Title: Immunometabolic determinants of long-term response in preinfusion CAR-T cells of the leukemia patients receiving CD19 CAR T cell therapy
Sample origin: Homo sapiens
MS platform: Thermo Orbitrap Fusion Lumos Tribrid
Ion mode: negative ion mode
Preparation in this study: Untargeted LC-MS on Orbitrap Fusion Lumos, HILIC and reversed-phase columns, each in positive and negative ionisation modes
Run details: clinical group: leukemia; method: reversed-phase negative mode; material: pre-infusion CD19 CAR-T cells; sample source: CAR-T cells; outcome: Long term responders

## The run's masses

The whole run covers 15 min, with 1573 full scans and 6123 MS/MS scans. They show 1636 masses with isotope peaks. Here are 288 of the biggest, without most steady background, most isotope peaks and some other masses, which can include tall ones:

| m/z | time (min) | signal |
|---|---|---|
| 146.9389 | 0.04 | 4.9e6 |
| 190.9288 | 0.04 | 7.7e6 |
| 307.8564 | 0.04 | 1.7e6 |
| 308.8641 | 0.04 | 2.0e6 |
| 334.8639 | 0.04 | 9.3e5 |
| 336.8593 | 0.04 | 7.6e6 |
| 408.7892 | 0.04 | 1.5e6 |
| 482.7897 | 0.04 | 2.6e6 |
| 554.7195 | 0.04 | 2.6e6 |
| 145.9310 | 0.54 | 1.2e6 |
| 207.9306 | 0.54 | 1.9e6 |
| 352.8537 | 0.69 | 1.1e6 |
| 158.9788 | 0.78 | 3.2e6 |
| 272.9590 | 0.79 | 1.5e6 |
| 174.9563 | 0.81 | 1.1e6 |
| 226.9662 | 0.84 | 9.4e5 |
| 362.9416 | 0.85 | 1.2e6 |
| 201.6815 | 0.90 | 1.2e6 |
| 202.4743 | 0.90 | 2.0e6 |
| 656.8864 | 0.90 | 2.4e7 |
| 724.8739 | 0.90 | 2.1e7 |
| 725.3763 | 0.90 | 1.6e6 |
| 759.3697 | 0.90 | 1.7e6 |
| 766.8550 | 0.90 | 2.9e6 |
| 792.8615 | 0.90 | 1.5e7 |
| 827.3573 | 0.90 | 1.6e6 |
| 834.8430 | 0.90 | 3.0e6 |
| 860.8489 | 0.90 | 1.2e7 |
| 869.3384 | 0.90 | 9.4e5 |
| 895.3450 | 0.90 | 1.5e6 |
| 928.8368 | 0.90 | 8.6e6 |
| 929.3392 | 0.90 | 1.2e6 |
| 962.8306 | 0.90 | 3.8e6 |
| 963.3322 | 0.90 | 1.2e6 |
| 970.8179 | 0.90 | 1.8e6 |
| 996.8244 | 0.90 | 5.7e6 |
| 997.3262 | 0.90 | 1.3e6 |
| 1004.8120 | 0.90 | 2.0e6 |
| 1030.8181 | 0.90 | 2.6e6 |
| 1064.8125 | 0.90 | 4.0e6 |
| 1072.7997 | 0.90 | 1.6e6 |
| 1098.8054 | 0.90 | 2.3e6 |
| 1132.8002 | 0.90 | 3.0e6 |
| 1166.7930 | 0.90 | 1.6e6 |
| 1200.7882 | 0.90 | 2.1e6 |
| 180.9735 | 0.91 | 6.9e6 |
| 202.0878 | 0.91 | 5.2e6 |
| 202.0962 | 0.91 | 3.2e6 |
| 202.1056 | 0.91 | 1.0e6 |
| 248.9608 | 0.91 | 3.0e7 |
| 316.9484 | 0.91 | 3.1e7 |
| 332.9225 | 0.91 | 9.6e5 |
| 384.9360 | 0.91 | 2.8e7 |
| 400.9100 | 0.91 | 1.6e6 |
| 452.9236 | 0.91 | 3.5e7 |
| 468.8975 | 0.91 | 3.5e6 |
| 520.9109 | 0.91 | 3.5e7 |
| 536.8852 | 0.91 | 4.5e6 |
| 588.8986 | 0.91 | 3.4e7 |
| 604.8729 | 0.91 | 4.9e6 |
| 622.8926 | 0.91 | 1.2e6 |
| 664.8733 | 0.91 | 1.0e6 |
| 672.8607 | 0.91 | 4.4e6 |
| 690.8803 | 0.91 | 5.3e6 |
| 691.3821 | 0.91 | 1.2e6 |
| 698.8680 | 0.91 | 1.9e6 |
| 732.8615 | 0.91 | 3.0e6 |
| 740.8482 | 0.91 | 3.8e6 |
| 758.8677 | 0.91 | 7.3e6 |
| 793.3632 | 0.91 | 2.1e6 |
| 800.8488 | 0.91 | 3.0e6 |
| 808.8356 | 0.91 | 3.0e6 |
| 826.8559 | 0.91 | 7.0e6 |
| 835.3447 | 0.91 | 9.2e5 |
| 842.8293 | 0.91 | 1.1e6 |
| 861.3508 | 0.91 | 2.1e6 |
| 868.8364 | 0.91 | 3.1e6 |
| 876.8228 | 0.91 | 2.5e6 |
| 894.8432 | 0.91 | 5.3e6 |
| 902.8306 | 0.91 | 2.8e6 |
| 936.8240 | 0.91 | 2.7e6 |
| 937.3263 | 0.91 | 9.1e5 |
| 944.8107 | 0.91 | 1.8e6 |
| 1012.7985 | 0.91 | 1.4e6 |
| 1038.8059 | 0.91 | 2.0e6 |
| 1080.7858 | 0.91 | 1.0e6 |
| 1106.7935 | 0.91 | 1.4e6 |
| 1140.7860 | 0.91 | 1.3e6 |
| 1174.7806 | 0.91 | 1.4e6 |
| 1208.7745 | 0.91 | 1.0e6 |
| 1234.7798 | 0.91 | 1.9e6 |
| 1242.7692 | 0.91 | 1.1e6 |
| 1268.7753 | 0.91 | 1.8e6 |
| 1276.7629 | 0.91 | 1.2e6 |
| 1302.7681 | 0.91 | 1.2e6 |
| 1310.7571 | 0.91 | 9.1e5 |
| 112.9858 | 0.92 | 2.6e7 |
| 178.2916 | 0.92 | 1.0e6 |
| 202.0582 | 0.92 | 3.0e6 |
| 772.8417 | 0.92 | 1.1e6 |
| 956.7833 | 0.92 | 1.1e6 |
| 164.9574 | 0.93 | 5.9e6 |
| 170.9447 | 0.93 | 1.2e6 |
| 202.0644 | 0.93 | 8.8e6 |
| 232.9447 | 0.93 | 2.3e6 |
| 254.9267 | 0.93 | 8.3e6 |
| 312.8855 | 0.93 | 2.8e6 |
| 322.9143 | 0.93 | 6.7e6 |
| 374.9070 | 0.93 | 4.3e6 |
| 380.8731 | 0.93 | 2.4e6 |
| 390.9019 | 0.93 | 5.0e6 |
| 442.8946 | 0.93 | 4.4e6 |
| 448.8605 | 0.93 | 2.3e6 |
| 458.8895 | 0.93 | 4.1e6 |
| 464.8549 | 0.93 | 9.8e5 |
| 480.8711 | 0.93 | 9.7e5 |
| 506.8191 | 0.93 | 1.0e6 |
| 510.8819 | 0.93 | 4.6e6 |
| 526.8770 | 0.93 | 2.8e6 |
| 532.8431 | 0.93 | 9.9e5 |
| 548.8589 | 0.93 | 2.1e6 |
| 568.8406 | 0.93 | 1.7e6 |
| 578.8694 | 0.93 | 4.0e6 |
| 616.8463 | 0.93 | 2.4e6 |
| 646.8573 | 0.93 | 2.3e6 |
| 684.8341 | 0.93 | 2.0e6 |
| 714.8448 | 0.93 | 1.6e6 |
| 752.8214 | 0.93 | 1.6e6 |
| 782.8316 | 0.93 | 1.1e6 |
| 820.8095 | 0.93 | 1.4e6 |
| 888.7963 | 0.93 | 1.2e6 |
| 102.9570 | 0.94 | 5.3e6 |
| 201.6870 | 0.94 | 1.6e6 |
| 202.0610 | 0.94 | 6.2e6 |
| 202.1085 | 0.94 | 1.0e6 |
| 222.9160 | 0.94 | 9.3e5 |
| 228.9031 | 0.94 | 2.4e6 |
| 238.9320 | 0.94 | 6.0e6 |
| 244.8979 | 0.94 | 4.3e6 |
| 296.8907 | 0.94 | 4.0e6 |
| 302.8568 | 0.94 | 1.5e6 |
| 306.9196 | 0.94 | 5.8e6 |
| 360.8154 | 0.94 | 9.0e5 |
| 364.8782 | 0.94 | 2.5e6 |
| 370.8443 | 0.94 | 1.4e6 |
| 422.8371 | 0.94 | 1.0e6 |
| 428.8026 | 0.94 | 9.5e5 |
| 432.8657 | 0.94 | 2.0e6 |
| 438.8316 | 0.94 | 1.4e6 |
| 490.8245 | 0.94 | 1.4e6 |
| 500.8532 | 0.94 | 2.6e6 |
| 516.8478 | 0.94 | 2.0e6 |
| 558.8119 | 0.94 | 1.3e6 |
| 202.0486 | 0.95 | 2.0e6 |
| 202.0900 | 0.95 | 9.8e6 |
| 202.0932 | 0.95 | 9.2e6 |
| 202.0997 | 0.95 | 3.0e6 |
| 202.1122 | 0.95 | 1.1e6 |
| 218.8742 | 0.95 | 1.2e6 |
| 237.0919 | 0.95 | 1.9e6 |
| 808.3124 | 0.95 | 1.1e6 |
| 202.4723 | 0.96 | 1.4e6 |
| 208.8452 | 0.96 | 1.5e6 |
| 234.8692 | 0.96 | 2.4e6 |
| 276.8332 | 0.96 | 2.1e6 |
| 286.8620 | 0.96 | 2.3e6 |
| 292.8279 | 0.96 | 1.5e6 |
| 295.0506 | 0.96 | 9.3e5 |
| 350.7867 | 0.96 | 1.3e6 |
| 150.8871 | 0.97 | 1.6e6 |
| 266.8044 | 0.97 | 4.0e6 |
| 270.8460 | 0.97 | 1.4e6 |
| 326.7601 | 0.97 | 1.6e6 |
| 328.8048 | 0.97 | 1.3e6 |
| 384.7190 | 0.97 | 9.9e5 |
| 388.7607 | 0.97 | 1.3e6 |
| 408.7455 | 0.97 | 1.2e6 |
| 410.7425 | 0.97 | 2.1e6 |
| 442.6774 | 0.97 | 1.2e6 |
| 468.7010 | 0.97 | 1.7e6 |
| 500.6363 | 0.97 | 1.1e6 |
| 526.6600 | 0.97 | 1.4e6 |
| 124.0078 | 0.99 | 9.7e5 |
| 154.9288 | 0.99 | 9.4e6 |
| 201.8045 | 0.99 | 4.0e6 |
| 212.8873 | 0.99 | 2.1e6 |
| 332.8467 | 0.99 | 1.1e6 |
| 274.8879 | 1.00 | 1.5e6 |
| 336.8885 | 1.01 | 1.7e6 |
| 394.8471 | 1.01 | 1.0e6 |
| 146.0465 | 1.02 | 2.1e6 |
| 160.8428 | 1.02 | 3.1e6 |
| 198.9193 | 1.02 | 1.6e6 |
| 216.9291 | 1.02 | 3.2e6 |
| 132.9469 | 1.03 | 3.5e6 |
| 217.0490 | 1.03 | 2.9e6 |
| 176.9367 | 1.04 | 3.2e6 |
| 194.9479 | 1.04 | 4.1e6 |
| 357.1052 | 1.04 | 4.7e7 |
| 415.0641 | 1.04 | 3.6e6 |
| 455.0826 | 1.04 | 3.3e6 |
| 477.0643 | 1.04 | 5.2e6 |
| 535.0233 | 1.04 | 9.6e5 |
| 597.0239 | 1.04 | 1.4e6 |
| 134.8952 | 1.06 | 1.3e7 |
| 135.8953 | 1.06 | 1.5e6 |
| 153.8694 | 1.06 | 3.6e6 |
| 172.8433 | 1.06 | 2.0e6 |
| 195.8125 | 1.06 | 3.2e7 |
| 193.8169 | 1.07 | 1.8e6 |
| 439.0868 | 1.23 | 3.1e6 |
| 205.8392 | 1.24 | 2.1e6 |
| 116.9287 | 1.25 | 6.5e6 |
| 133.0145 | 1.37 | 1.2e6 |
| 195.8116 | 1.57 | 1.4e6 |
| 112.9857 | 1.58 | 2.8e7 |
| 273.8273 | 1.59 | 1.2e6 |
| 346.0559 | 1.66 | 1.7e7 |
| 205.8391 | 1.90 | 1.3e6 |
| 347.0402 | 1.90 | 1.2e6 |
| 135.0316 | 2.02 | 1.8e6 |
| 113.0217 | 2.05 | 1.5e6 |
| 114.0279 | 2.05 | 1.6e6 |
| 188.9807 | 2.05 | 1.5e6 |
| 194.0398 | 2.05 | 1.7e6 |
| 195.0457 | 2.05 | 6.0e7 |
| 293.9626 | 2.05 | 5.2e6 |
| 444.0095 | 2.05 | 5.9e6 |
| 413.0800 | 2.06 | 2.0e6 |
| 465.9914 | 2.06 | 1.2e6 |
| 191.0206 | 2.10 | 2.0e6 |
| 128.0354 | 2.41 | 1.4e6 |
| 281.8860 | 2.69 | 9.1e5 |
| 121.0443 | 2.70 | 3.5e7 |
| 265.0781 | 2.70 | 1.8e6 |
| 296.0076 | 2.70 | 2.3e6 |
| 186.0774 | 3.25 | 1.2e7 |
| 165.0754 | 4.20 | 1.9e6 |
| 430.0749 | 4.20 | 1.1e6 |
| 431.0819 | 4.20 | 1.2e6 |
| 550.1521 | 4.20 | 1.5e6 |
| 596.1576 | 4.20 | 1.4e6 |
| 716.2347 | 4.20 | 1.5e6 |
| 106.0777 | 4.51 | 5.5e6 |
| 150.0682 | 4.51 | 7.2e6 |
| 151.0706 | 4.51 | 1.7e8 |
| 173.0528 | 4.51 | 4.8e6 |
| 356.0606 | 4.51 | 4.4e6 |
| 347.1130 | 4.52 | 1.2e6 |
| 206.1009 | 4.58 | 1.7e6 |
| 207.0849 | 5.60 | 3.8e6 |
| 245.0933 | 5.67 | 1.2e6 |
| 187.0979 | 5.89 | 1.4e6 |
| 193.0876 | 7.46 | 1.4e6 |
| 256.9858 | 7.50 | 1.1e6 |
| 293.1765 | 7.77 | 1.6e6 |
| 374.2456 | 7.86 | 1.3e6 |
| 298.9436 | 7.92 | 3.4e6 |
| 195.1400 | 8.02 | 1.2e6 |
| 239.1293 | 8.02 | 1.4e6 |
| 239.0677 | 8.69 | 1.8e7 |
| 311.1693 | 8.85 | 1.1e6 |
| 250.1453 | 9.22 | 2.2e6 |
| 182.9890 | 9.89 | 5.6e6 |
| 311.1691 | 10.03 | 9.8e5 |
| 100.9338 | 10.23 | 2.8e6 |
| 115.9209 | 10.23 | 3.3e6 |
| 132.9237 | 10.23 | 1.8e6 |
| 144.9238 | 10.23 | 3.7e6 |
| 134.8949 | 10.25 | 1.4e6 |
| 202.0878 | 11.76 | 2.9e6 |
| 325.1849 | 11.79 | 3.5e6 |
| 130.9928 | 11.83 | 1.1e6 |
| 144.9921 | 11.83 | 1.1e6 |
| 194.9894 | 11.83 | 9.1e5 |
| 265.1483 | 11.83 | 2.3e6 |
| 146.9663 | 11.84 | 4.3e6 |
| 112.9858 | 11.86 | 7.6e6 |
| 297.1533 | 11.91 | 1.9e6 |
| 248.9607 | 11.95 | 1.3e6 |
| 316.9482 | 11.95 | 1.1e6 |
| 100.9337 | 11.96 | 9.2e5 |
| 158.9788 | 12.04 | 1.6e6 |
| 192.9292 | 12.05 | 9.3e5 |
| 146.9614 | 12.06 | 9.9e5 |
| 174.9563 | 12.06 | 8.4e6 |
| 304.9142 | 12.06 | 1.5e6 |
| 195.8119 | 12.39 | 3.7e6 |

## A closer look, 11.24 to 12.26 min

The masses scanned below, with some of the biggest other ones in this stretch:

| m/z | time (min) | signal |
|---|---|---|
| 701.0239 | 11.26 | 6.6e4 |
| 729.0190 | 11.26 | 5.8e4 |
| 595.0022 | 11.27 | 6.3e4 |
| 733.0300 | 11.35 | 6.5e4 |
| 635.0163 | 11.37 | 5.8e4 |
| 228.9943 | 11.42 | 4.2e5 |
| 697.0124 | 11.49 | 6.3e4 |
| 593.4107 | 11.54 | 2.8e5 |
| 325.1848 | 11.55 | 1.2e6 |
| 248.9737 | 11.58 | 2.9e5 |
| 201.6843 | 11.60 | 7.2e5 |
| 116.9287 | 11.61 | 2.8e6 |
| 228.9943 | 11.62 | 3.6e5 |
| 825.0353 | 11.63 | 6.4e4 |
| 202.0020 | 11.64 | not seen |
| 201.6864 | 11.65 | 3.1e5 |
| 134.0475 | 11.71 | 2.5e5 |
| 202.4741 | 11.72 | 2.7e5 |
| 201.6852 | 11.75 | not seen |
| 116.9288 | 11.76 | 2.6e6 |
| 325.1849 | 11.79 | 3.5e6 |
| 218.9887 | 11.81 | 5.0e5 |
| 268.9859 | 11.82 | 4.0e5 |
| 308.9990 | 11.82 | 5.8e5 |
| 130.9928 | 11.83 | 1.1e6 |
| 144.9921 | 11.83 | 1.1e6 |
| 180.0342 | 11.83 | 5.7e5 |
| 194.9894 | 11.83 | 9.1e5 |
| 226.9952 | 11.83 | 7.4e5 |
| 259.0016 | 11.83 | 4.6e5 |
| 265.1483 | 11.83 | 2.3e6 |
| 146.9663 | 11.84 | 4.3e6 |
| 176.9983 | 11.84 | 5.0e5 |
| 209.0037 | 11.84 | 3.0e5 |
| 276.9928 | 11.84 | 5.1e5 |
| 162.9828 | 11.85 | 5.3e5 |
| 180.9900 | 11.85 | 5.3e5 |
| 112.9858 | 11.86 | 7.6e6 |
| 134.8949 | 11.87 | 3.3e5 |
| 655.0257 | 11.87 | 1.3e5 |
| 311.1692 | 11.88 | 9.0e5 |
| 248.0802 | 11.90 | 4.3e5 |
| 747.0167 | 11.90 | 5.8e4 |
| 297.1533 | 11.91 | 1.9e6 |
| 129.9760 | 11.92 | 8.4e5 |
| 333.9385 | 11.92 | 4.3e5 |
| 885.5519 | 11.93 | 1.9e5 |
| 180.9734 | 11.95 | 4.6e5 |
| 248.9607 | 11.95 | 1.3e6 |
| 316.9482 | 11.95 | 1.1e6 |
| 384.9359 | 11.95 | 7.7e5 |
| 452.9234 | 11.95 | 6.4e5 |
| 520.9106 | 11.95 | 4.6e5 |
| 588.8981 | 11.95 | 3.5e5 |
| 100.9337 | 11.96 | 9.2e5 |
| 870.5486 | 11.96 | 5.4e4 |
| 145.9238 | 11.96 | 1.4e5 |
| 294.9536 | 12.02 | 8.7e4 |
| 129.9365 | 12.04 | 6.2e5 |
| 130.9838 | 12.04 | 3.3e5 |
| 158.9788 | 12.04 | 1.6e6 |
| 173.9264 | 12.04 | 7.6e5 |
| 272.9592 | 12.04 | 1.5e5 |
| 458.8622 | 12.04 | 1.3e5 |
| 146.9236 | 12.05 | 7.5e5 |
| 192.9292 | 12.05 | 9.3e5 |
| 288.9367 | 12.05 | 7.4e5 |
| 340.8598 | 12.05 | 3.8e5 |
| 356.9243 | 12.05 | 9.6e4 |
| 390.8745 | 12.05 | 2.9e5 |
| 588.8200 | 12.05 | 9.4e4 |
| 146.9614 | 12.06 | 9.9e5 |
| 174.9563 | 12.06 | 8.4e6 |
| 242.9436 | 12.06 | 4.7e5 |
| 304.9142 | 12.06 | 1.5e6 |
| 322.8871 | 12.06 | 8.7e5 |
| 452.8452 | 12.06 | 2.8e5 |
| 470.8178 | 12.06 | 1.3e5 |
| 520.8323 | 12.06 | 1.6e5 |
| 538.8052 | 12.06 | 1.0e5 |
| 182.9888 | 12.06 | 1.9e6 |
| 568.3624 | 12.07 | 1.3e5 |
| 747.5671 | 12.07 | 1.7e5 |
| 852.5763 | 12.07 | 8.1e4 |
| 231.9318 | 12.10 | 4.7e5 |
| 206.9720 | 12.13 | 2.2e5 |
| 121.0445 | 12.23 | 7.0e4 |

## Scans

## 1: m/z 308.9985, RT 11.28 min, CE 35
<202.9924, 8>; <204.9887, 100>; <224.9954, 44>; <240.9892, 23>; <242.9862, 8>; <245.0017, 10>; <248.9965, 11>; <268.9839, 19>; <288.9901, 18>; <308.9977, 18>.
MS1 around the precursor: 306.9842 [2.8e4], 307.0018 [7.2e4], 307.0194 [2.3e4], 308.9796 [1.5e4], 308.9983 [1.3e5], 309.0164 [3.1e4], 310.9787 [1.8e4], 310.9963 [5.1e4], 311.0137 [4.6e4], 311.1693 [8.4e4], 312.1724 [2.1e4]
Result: The ion is C7H5F7NaO4-. Another ion of the same compound would help confirm this. Confidence 0.93.
Fragment ions:
  m/z 202.9924 C6HF6O-
  m/z 224.9954 C6H3F5NaO2-
  m/z 240.9892 C6H3F5NaO3-
  m/z 242.9862 C6H2F6NaO2-
  m/z 245.0017 C6H4F6NaO2-
  m/z 248.9965 C5H4F6NaO3-
  m/z 288.9901 C7H4F6NaO4-
  m/z 308.9977 precursor

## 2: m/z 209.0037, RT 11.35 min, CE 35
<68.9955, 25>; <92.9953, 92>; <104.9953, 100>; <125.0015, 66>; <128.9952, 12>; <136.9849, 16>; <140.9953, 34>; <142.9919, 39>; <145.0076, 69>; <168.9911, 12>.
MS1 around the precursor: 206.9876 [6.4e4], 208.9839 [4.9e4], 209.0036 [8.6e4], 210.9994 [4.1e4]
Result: Best ion formula, uncertain: C5H3F6O2-. Confidence 0.52.
Fragment ions:
  m/z 68.9955 CF3-
  m/z 92.9953 C3F3-
  m/z 104.9953 C4F3-
  m/z 125.0015 C4HF4-
  m/z 142.9919 C4F5-
  m/z 145.0076 C4H2F5-

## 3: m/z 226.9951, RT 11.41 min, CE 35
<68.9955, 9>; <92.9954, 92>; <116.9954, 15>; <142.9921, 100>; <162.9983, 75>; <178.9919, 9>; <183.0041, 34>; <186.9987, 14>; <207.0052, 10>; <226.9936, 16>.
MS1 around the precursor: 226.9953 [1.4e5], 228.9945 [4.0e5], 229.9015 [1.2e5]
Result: C5H2F7O2-; most likely C5H3F7O2 as [M-H]-. No structure assigned. Confidence 0.96.
Fragment ions:
  m/z 68.9955 CF3-
  m/z 92.9954 C3F3-
  m/z 116.9954 C5F3-
  m/z 142.9921 C4F5-
  m/z 162.9983 C4HF6-
  m/z 183.0041 C4H2F7-
  m/z 226.9936 precursor
Possible structures for C5H3F7O2 [M-H]- (probability):
  2,2,4,4,5,5,5-heptafluoropentanoic acid, O=C(O)C(F)(F)CC(F)(F)C(F)(F)F, p=0.37
  3,3,4,4,5,5,5-heptafluoropentanoic acid, O=C(O)CC(F)(F)C(F)(F)C(F)(F)F, p=0.14
  2,2,3,3,4,4,5-heptafluoropentanoic acid, O=C(O)C(F)(F)C(F)(F)C(F)(F)CF, p=0.05
  2,2,3,3,4,5,5-heptafluoropentanoic acid, O=C(O)C(F)(F)C(F)(F)C(F)C(F)F, p=0.04
  none of these, p=0.40

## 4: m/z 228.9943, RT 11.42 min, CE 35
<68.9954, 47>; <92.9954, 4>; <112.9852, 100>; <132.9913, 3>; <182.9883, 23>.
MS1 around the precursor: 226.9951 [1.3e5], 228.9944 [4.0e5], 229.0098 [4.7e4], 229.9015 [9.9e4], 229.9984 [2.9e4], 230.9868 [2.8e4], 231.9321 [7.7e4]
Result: The ion is C4H3F6O4-. Confidence 0.99. Likely class: Organooxygen compounds.
Fragment ions:
  m/z 68.9954 CF3-
  m/z 92.9954 C3F3-
  m/z 112.9852 C2F3O2-
  m/z 182.9883 C3HF6O2-

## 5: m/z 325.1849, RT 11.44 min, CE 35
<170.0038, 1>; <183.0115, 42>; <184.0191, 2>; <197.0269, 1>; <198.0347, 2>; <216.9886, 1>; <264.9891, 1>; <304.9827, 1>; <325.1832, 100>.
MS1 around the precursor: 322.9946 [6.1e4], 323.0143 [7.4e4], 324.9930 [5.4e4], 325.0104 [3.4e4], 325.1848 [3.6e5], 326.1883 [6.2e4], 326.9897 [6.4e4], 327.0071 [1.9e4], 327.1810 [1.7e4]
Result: C18H29O3S-; most likely C18H30O3S as [M-H]-. No structure assigned. Confidence 0.99. Likely class: Benzene and substituted derivatives.
Fragment ions:
  m/z 183.0115 C8H7O3S-
  m/z 325.1832 precursor
Possible structures for C18H30O3S [M-H]- (probability):
  4-dodecan-3-ylbenzenesulfonic acid, CCCCCCCCCC(CC)c1ccc(S(=O)(=O)O)cc1, p=0.17
  4-dodecan-6-ylbenzenesulfonic acid, CCCCCCC(CCCCC)c1ccc(S(=O)(=O)O)cc1, p=0.12
  4-dodecan-2-ylbenzenesulfonic acid, CCCCCCCCCCC(C)c1ccc(S(=O)(=O)O)cc1, p=0.06
  Dodecylbenzenesulfonic acid, CCCCCCCCCCCCc1ccc(S(=O)(=O)O)cc1, p=0.05
  none of these, p=0.60

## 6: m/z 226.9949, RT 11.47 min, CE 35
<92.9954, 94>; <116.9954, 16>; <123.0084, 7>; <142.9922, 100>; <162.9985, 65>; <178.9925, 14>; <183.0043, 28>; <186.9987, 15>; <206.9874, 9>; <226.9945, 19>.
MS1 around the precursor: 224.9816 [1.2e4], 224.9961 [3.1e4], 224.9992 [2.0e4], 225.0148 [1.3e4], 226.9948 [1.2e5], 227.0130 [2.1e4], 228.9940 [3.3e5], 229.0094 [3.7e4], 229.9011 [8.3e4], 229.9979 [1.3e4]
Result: The ion is C5H2F7O2-. Confidence 0.97.
Fragment ions:
  m/z 92.9954 C3F3-
  m/z 116.9954 C5F3-
  m/z 142.9922 C4F5-
  m/z 162.9985 C4HF6-
  m/z 178.9925 C4HF6O-
  m/z 183.0043 C4H2F7-
  m/z 206.9874 C5HF6O2-
  m/z 226.9945 precursor

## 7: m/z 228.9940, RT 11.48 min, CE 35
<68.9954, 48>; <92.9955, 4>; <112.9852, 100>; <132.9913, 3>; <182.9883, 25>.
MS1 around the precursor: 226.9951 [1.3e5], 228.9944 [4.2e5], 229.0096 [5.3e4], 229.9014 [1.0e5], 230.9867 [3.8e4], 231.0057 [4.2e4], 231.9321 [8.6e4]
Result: The ion is C4H3F6O4-. Confidence 0.99. Likely class: Organooxygen compounds.
Fragment ions:
  m/z 68.9954 CF3-
  m/z 112.9852 C2F3O2-
  m/z 182.9883 C3HF6O2-

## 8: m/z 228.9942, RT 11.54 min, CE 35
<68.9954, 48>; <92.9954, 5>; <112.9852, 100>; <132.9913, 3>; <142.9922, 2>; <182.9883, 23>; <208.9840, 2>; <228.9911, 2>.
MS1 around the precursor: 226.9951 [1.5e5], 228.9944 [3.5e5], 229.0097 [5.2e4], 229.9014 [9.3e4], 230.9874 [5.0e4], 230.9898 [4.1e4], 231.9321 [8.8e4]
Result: The ion is C4H3F6O4-. Confidence 0.99. Likely class: Organooxygen compounds.
Fragment ions:
  m/z 68.9954 CF3-
  m/z 92.9954 C3F3-
  m/z 112.9852 C2F3O2-
  m/z 182.9883 C3HF6O2-
  m/z 228.9911 precursor

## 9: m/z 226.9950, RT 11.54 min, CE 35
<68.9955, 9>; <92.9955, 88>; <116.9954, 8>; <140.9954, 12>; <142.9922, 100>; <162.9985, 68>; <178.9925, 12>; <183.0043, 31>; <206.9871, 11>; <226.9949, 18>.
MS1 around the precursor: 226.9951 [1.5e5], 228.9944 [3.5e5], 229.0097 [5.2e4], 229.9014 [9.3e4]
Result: The ion is C5H2F7O2-. Confidence 0.97.
Fragment ions:
  m/z 68.9955 CF3-
  m/z 92.9955 C3F3-
  m/z 116.9954 C5F3-
  m/z 142.9922 C4F5-
  m/z 162.9985 C4HF6-
  m/z 178.9925 C4HF6O-
  m/z 183.0043 C4H2F7-
  m/z 206.9871 C5HF6O2-
  m/z 226.9949 precursor

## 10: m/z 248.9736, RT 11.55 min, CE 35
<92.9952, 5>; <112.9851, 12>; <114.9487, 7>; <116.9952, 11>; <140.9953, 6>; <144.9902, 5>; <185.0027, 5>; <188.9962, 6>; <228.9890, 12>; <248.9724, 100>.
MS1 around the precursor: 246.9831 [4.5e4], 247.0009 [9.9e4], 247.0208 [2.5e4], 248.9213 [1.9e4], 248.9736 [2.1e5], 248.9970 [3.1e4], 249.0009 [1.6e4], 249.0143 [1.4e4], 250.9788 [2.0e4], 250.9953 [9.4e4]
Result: Likely iron adduct ion: FeC3H13O7S-. A better scan would help confirm this. Confidence 0.69.

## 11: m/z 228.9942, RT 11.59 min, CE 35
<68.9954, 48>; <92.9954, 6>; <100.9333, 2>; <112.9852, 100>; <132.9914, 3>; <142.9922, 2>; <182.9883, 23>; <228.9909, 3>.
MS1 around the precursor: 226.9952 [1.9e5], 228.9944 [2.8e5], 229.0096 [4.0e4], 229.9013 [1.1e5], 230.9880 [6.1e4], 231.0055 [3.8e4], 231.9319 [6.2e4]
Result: The ion is C4H3F6O4-. Confidence 0.99. Likely class: Organooxygen compounds.
Fragment ions:
  m/z 68.9954 CF3-
  m/z 92.9954 C3F3-
  m/z 112.9852 C2F3O2-
  m/z 182.9883 C3HF6O2-
  m/z 228.9909 precursor

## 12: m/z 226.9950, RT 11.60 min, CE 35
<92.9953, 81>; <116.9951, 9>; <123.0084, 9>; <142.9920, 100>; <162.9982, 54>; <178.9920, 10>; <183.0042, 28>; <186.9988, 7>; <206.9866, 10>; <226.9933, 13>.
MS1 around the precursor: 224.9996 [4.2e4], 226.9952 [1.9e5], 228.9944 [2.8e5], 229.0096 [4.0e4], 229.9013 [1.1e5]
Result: The ion is C5H2F7O2-. Confidence 0.97.
Fragment ions:
  m/z 92.9953 C3F3-
  m/z 116.9951 C5F3-
  m/z 142.9920 C4F5-
  m/z 162.9982 C4HF6-
  m/z 183.0042 C4H2F7-
  m/z 226.9933 precursor

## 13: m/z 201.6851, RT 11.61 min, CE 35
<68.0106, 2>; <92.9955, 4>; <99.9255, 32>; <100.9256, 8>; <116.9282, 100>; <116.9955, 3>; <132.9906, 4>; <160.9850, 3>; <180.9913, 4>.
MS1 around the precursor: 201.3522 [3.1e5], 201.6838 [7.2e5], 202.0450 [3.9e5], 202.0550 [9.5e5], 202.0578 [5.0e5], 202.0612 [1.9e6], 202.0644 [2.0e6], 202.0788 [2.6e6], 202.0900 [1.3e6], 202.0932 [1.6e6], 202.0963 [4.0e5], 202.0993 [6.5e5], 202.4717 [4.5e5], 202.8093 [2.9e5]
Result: Reads as inorganic or metal-containing ion. Confidence 0.80. The spectrum may be mixed.

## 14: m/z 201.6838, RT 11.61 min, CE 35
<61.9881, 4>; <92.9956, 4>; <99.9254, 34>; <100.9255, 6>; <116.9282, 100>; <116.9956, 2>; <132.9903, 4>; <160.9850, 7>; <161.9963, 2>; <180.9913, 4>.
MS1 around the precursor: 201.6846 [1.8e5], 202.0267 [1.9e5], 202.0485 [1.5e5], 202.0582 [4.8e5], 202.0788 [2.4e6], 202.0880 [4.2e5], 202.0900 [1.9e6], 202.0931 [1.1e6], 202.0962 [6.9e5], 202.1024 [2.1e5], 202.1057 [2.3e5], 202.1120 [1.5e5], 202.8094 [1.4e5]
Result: Reads as inorganic or metal-containing ion. Confidence 0.80. The spectrum may be mixed.

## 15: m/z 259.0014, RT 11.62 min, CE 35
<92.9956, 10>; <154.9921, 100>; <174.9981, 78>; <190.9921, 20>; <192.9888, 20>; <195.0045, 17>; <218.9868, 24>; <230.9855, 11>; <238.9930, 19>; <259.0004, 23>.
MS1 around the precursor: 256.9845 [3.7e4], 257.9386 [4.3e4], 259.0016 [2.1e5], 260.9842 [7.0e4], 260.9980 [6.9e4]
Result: Mass differences fit HF to 238.9930.

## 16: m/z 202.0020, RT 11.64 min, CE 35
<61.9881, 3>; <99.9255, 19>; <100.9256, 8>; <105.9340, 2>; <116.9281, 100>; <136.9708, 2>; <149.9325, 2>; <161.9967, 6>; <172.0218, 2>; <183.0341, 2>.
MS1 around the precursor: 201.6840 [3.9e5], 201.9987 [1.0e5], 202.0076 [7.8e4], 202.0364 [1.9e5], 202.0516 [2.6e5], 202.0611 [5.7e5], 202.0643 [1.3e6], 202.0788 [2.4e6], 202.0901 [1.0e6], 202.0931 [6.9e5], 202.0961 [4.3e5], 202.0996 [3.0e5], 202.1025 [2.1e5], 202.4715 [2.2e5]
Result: Reads as inorganic or metal-containing ion. Confidence 0.80.

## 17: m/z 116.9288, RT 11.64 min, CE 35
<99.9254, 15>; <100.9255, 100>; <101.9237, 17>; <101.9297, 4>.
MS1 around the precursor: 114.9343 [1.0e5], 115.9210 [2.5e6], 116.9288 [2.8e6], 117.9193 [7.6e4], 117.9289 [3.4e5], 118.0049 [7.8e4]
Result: Reads as inorganic or metal-containing ion. Confidence 0.80.

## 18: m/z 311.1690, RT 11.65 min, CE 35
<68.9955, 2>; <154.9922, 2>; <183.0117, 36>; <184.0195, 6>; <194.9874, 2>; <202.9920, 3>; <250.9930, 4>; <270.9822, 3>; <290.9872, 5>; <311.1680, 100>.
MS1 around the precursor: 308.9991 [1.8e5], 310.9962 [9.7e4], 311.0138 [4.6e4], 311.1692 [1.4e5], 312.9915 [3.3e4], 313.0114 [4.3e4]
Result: C17H27O3S-; most likely C17H28O3S as [M-H]-. No structure assigned. Confidence 0.93. Likely class: Benzene and substituted derivatives. A better scan would help confirm this.
Fragment ions:
  m/z 183.0117 C8H7O3S-
  m/z 184.0195 C8H8O3S-•
  m/z 311.1680 precursor
Possible structures for C17H28O3S [M-H]- (probability):
  4-undecan-6-ylbenzenesulfonic acid, CCCCCC(CCCCC)c1ccc(S(=O)(=O)O)cc1, p=0.06
  4-undecan-3-ylbenzenesulfonic acid, CCCCCCCCC(CC)c1ccc(S(=O)(=O)O)cc1, p=0.03
  C11-LAS, CCCCCCC(CCCC)c1ccc(S(=O)(=O)O)cc1, p=0.03
  none of these, p=0.88

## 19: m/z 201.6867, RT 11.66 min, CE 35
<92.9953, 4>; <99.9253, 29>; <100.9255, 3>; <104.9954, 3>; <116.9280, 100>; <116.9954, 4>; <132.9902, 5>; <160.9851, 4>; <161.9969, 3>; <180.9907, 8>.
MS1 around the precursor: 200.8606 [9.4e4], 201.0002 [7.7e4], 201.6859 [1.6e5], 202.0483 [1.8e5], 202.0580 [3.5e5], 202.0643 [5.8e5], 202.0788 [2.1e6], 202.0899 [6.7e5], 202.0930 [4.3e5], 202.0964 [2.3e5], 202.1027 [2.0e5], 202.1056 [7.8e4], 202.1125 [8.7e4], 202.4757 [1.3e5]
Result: Reads as inorganic or metal-containing ion. Confidence 0.80. The spectrum may be mixed.

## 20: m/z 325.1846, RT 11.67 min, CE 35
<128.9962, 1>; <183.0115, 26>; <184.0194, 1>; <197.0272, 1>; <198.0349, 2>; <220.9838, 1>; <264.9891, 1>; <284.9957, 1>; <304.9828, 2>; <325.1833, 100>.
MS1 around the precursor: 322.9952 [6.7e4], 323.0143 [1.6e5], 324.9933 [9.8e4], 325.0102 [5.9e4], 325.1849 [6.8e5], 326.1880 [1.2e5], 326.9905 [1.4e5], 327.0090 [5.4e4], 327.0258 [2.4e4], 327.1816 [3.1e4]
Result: C18H29O3S-; most likely C18H30O3S as [M-H]-. No structure assigned. Confidence 0.85. Likely class: Benzene and substituted derivatives. A better scan would help confirm this.
Fragment ions:
  m/z 183.0115 C8H7O3S-
  m/z 325.1833 precursor

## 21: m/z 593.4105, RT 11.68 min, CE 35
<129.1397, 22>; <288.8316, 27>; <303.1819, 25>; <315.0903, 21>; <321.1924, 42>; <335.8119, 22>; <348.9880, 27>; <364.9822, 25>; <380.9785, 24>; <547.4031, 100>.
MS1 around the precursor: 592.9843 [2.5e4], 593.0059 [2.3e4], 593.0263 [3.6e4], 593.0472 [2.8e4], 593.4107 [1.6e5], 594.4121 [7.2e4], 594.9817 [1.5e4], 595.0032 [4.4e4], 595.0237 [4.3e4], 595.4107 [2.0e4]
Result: Mass differences fit CH2O2 to 547.4031.

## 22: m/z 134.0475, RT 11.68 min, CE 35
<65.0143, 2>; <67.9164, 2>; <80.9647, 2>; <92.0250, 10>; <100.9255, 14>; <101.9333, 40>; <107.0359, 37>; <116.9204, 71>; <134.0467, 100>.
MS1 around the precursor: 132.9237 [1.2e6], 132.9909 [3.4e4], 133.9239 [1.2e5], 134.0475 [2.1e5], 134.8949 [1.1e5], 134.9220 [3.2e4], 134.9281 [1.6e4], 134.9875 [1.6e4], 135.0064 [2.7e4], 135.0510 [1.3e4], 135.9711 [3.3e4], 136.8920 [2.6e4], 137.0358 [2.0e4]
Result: The ion is C5H4N5-.

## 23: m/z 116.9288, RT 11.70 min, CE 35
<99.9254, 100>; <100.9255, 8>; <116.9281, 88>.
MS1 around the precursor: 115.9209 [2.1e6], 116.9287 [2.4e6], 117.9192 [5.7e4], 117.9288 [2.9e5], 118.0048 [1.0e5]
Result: Reads as inorganic or metal-containing ion. A better scan would help confirm this. Confidence 0.78.

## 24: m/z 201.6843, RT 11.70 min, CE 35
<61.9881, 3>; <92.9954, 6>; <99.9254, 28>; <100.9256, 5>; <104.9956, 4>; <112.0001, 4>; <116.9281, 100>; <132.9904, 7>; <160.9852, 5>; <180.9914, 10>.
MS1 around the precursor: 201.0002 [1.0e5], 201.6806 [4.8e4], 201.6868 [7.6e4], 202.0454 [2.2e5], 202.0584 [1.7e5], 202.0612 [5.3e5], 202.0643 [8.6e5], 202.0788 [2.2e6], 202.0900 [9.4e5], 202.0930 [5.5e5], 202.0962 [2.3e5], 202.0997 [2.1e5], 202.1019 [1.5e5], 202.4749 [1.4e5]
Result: Reads as inorganic or metal-containing ion. Confidence 0.80. The spectrum may be mixed.

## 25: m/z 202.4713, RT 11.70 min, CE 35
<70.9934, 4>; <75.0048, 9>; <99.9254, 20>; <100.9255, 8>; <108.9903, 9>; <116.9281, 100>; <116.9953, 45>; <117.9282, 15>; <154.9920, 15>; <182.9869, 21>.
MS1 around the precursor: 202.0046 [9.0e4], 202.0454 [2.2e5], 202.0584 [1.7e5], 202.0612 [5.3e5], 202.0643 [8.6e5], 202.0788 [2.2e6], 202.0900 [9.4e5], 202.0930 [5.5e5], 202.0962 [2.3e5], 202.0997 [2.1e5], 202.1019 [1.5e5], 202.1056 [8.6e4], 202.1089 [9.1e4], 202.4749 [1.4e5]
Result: Reads as multiply charged ion. Another ion of the same compound would help confirm this. Confidence 0.90.

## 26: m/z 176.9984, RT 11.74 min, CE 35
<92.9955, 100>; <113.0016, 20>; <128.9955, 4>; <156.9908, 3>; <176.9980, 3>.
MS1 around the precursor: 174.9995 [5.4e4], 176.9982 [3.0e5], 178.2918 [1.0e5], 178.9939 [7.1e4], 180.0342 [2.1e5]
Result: The ion is C4H2F5O2-. Confidence 0.99.
Fragment ions:
  m/z 92.9955 C3F3-
  m/z 113.0016 C3HF4-
  m/z 128.9955 C3HF4O-
  m/z 176.9980 precursor

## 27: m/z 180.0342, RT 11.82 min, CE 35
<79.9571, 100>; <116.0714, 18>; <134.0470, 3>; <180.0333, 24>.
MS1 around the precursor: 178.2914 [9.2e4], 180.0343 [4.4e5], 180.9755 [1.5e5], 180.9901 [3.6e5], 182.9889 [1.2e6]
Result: C5H10NO4S-; most likely C5H11NO4S as [M-H]-. No structure assigned. Confidence 0.99.
Fragment ions:
  m/z 116.0714 C5H10NO2-
  m/z 180.0333 precursor
Possible structures for C5H11NO4S [M-H]- (probability):
  CC(C)C(N)C(=O)S(=O)(=O)O (in silico), p=0.14
  diethylamino(oxo)methanesulfonic acid, CCN(CC)C(=O)S(=O)(=O)O, p=0.13
  Acamprosate, CC(=O)NCCCS(=O)(=O)O, p=0.04
  none of these, p=0.69

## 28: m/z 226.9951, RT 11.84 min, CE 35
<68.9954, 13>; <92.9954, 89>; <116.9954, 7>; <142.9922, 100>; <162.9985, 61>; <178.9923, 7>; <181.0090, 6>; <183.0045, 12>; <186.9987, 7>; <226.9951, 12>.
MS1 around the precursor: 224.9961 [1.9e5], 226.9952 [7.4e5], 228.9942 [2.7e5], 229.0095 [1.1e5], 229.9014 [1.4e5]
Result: The ion is C5H2F7O2-. Confidence 0.97.
Fragment ions:
  m/z 68.9954 CF3-
  m/z 92.9954 C3F3-
  m/z 116.9954 C5F3-
  m/z 142.9922 C4F5-
  m/z 162.9985 C4HF6-
  m/z 178.9923 C4HF6O-
  m/z 183.0045 C4H2F7-
  m/z 226.9951 precursor

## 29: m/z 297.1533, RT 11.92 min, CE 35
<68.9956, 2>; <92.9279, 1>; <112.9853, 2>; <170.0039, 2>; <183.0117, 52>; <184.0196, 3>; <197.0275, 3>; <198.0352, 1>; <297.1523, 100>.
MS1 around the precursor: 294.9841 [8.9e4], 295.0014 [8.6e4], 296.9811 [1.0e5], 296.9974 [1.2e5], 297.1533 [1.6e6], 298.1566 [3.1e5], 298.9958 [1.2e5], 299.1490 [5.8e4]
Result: C16H25O3S-; most likely C16H26O3S as [M-H]-. No structure assigned. Confidence 0.99. Likely class: Benzene and substituted derivatives.
Fragment ions:
  m/z 183.0117 C8H7O3S-
  m/z 197.0275 C9H9O3S-
  m/z 297.1523 precursor
Possible structures for C16H26O3S [M-H]- (probability):
  4-decan-3-ylbenzenesulfonic acid, CCCCCCCC(CC)c1ccc(S(=O)(=O)O)cc1, p=0.16
  4-decan-2-ylbenzenesulfonic acid, CCCCCCCCC(C)c1ccc(S(=O)(=O)O)cc1, p=0.07
  4-decylbenzenesulfonic acid, CCCCCCCCCCc1ccc(S(=O)(=O)O)cc1, p=0.05
  4-decan-5-ylbenzenesulfonic acid, CCCCCC(CCCC)c1ccc(S(=O)(=O)O)cc1, p=0.04
  C10-LAS, CCCCCCC(CCC)c1ccc(S(=O)(=O)O)cc1, p=0.04
  none of these, p=0.64

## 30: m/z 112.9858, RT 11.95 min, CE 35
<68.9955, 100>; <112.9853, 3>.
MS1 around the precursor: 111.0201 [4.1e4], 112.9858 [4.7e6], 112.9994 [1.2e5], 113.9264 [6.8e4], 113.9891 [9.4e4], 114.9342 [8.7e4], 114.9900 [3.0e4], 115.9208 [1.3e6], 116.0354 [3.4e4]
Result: The ion is C2F3O2-. Confidence 0.97. Likely class: Carboxylic acids and derivatives. May be an in-source fragment.
Fragment ions:
  m/z 68.9955 CF3-
  m/z 112.9853 precursor

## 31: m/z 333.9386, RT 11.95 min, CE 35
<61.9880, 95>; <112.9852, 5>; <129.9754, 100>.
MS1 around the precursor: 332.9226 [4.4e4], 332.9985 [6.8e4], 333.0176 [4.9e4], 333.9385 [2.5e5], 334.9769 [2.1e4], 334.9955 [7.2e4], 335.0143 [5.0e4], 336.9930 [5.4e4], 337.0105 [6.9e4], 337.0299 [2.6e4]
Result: Likely salt cluster ion: C4H4NO11Na4-. Confidence 0.94.

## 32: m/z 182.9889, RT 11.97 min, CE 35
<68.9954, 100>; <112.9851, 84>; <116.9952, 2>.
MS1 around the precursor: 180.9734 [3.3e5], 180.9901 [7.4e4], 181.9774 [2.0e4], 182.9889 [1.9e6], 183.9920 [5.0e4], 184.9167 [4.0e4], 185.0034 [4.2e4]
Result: The ion is C3HF6O2-. Confidence 1.00.
Fragment ions:
  m/z 68.9954 CF3-
  m/z 112.9851 C2F3O2-

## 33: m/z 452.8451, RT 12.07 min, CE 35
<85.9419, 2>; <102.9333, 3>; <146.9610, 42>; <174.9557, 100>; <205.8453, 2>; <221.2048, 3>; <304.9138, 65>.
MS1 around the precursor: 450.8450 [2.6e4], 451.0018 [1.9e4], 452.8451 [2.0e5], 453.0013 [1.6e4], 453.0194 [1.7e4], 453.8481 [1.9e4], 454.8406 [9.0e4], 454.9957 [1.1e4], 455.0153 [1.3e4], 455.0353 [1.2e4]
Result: Reads as inorganic or metal-containing ion. Confidence 0.80.

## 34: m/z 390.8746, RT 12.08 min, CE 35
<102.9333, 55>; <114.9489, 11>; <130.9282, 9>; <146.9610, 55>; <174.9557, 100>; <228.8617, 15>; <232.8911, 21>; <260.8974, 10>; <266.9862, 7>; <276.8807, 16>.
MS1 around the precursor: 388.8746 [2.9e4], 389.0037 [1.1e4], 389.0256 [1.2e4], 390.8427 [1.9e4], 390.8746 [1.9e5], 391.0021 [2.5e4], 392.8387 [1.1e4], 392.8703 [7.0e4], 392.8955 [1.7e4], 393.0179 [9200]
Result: Reads as inorganic or metal-containing ion. Confidence 0.80.

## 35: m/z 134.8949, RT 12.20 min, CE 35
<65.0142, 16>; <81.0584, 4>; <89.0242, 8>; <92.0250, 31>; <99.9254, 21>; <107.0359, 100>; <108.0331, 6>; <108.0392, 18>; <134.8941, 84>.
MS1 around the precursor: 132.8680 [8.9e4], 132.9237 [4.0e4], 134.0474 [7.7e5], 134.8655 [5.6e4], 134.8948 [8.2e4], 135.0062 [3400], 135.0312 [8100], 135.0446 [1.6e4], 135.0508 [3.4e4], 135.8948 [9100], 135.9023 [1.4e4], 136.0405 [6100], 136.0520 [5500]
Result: No annotation. The spectrum may be mixed.

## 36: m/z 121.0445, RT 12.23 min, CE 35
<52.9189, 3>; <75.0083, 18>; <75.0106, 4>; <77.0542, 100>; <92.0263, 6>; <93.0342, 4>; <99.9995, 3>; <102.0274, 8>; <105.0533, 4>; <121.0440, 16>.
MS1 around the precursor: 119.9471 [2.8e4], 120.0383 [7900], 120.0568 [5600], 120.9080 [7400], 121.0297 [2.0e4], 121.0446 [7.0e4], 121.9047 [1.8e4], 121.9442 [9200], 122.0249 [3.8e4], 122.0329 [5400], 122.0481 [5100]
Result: Mass differences fit CO2 to 77.0542.

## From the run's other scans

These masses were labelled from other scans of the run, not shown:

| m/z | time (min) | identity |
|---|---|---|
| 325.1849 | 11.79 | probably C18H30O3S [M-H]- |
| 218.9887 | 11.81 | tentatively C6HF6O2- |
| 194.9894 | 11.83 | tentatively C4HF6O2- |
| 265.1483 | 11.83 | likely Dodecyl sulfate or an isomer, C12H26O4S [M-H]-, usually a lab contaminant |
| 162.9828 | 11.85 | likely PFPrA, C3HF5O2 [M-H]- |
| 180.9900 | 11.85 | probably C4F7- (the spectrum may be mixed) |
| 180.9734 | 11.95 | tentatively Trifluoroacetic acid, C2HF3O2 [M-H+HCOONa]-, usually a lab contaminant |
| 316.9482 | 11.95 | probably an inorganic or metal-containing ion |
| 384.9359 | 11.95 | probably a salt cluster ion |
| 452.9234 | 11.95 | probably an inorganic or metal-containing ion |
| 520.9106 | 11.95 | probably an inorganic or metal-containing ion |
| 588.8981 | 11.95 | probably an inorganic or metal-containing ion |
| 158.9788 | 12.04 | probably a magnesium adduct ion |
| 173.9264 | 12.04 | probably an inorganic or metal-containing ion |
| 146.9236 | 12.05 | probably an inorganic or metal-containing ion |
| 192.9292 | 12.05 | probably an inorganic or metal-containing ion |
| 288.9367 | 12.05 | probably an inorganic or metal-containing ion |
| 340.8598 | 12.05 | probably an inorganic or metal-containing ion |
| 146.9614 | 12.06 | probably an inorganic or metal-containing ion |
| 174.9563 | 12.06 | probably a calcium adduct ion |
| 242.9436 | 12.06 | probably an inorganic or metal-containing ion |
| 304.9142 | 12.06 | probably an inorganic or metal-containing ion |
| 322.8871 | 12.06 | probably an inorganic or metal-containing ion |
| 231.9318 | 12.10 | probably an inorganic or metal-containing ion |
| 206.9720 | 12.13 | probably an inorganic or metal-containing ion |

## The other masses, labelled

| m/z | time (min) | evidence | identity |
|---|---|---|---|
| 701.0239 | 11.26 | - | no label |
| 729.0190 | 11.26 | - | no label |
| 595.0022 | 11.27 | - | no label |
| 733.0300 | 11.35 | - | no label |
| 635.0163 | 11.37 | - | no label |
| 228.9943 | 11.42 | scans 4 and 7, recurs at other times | C4H3F6O4- (perhaps background, or a peak's tail) |
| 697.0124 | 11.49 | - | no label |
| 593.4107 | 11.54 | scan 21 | no label |
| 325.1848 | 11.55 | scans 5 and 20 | probably C18H30O3S [M-H]- |
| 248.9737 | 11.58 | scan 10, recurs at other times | probably an iron adduct ion (perhaps background, or a peak's tail) |
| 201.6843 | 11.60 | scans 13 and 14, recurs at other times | probably an inorganic or metal-containing ion (perhaps background, or a peak's tail) |
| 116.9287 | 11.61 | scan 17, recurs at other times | probably an inorganic or metal-containing ion (perhaps background, or a peak's tail) |
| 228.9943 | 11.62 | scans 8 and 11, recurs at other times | C4H3F6O4- (perhaps background, or a peak's tail) |
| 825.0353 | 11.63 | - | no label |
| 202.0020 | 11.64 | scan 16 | probably an inorganic or metal-containing ion (not in the survey scan, so doubtful) |
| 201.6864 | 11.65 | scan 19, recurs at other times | probably an inorganic or metal-containing ion (perhaps background, or a peak's tail) |
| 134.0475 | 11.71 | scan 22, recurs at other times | probably C5H4N5- (perhaps background, or a peak's tail) |
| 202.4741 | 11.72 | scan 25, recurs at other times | probably a multiply charged ion (perhaps background, or a peak's tail) |
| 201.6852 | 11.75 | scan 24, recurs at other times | probably an inorganic or metal-containing ion (not in the survey scan, so doubtful) (perhaps background, or a peak's tail) |
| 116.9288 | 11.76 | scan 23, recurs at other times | probably an inorganic or metal-containing ion (perhaps background, or a peak's tail) |
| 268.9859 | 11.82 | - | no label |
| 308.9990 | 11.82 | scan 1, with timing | probably [M-H+CH3COONa]- of the molecule that gives 226.9952 (C5H3F7O2) |
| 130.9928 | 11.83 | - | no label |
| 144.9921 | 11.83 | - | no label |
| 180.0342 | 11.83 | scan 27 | probably C5H11NO4S [M-H]- |
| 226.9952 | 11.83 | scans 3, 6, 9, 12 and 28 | probably C5H3F7O2 [M-H]- |
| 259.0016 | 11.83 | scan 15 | no label |
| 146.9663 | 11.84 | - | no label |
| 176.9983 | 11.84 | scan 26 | C4H2F5O2- |
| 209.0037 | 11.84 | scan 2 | tentatively C5H3F6O2- |
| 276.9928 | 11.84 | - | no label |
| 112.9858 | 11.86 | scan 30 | C2F3O2- |
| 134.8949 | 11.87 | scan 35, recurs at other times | no label (perhaps background, or a peak's tail) |
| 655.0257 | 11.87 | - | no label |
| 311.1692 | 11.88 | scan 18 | probably C17H28O3S [M-H]- |
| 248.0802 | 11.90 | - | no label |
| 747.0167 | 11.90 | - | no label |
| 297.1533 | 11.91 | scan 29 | probably C16H26O3S [M-H]- |
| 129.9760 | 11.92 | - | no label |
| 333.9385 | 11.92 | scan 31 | probably a salt cluster ion |
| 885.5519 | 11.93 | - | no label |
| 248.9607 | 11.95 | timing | probably [2M+Na-2H]- of the molecule that gives 180.9734 (tentatively Trifluoroacetic acid), usually a lab contaminant |
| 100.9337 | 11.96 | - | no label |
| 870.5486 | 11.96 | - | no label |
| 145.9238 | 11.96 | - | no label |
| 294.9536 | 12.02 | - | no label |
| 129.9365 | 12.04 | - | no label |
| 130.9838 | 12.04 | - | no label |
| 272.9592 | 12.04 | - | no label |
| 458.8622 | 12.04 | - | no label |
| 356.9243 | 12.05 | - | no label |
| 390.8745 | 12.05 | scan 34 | probably an inorganic or metal-containing ion |
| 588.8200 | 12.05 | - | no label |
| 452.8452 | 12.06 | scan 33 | probably an inorganic or metal-containing ion |
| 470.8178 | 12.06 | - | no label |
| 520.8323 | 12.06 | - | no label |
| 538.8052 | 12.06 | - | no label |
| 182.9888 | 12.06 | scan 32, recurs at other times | C3HF6O2- (perhaps background, or a peak's tail) |
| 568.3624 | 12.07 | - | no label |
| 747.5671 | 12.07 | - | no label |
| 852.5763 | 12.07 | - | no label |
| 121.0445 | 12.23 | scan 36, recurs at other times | no label (perhaps background, or a peak's tail) |

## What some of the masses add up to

- At 11.83 min, 2 masses probably come from one molecule, C5H3F7O2: 226.9952 [M-H]- and 308.9990 [M-H+CH3COONa]-.
- At 11.95 min, 2 masses probably come from one molecule, tentatively Trifluoroacetic acid (C2HF3O2), usually a lab contaminant: 180.9734 [M-H+HCOONa]- and 248.9607 [2M+Na-2H]-.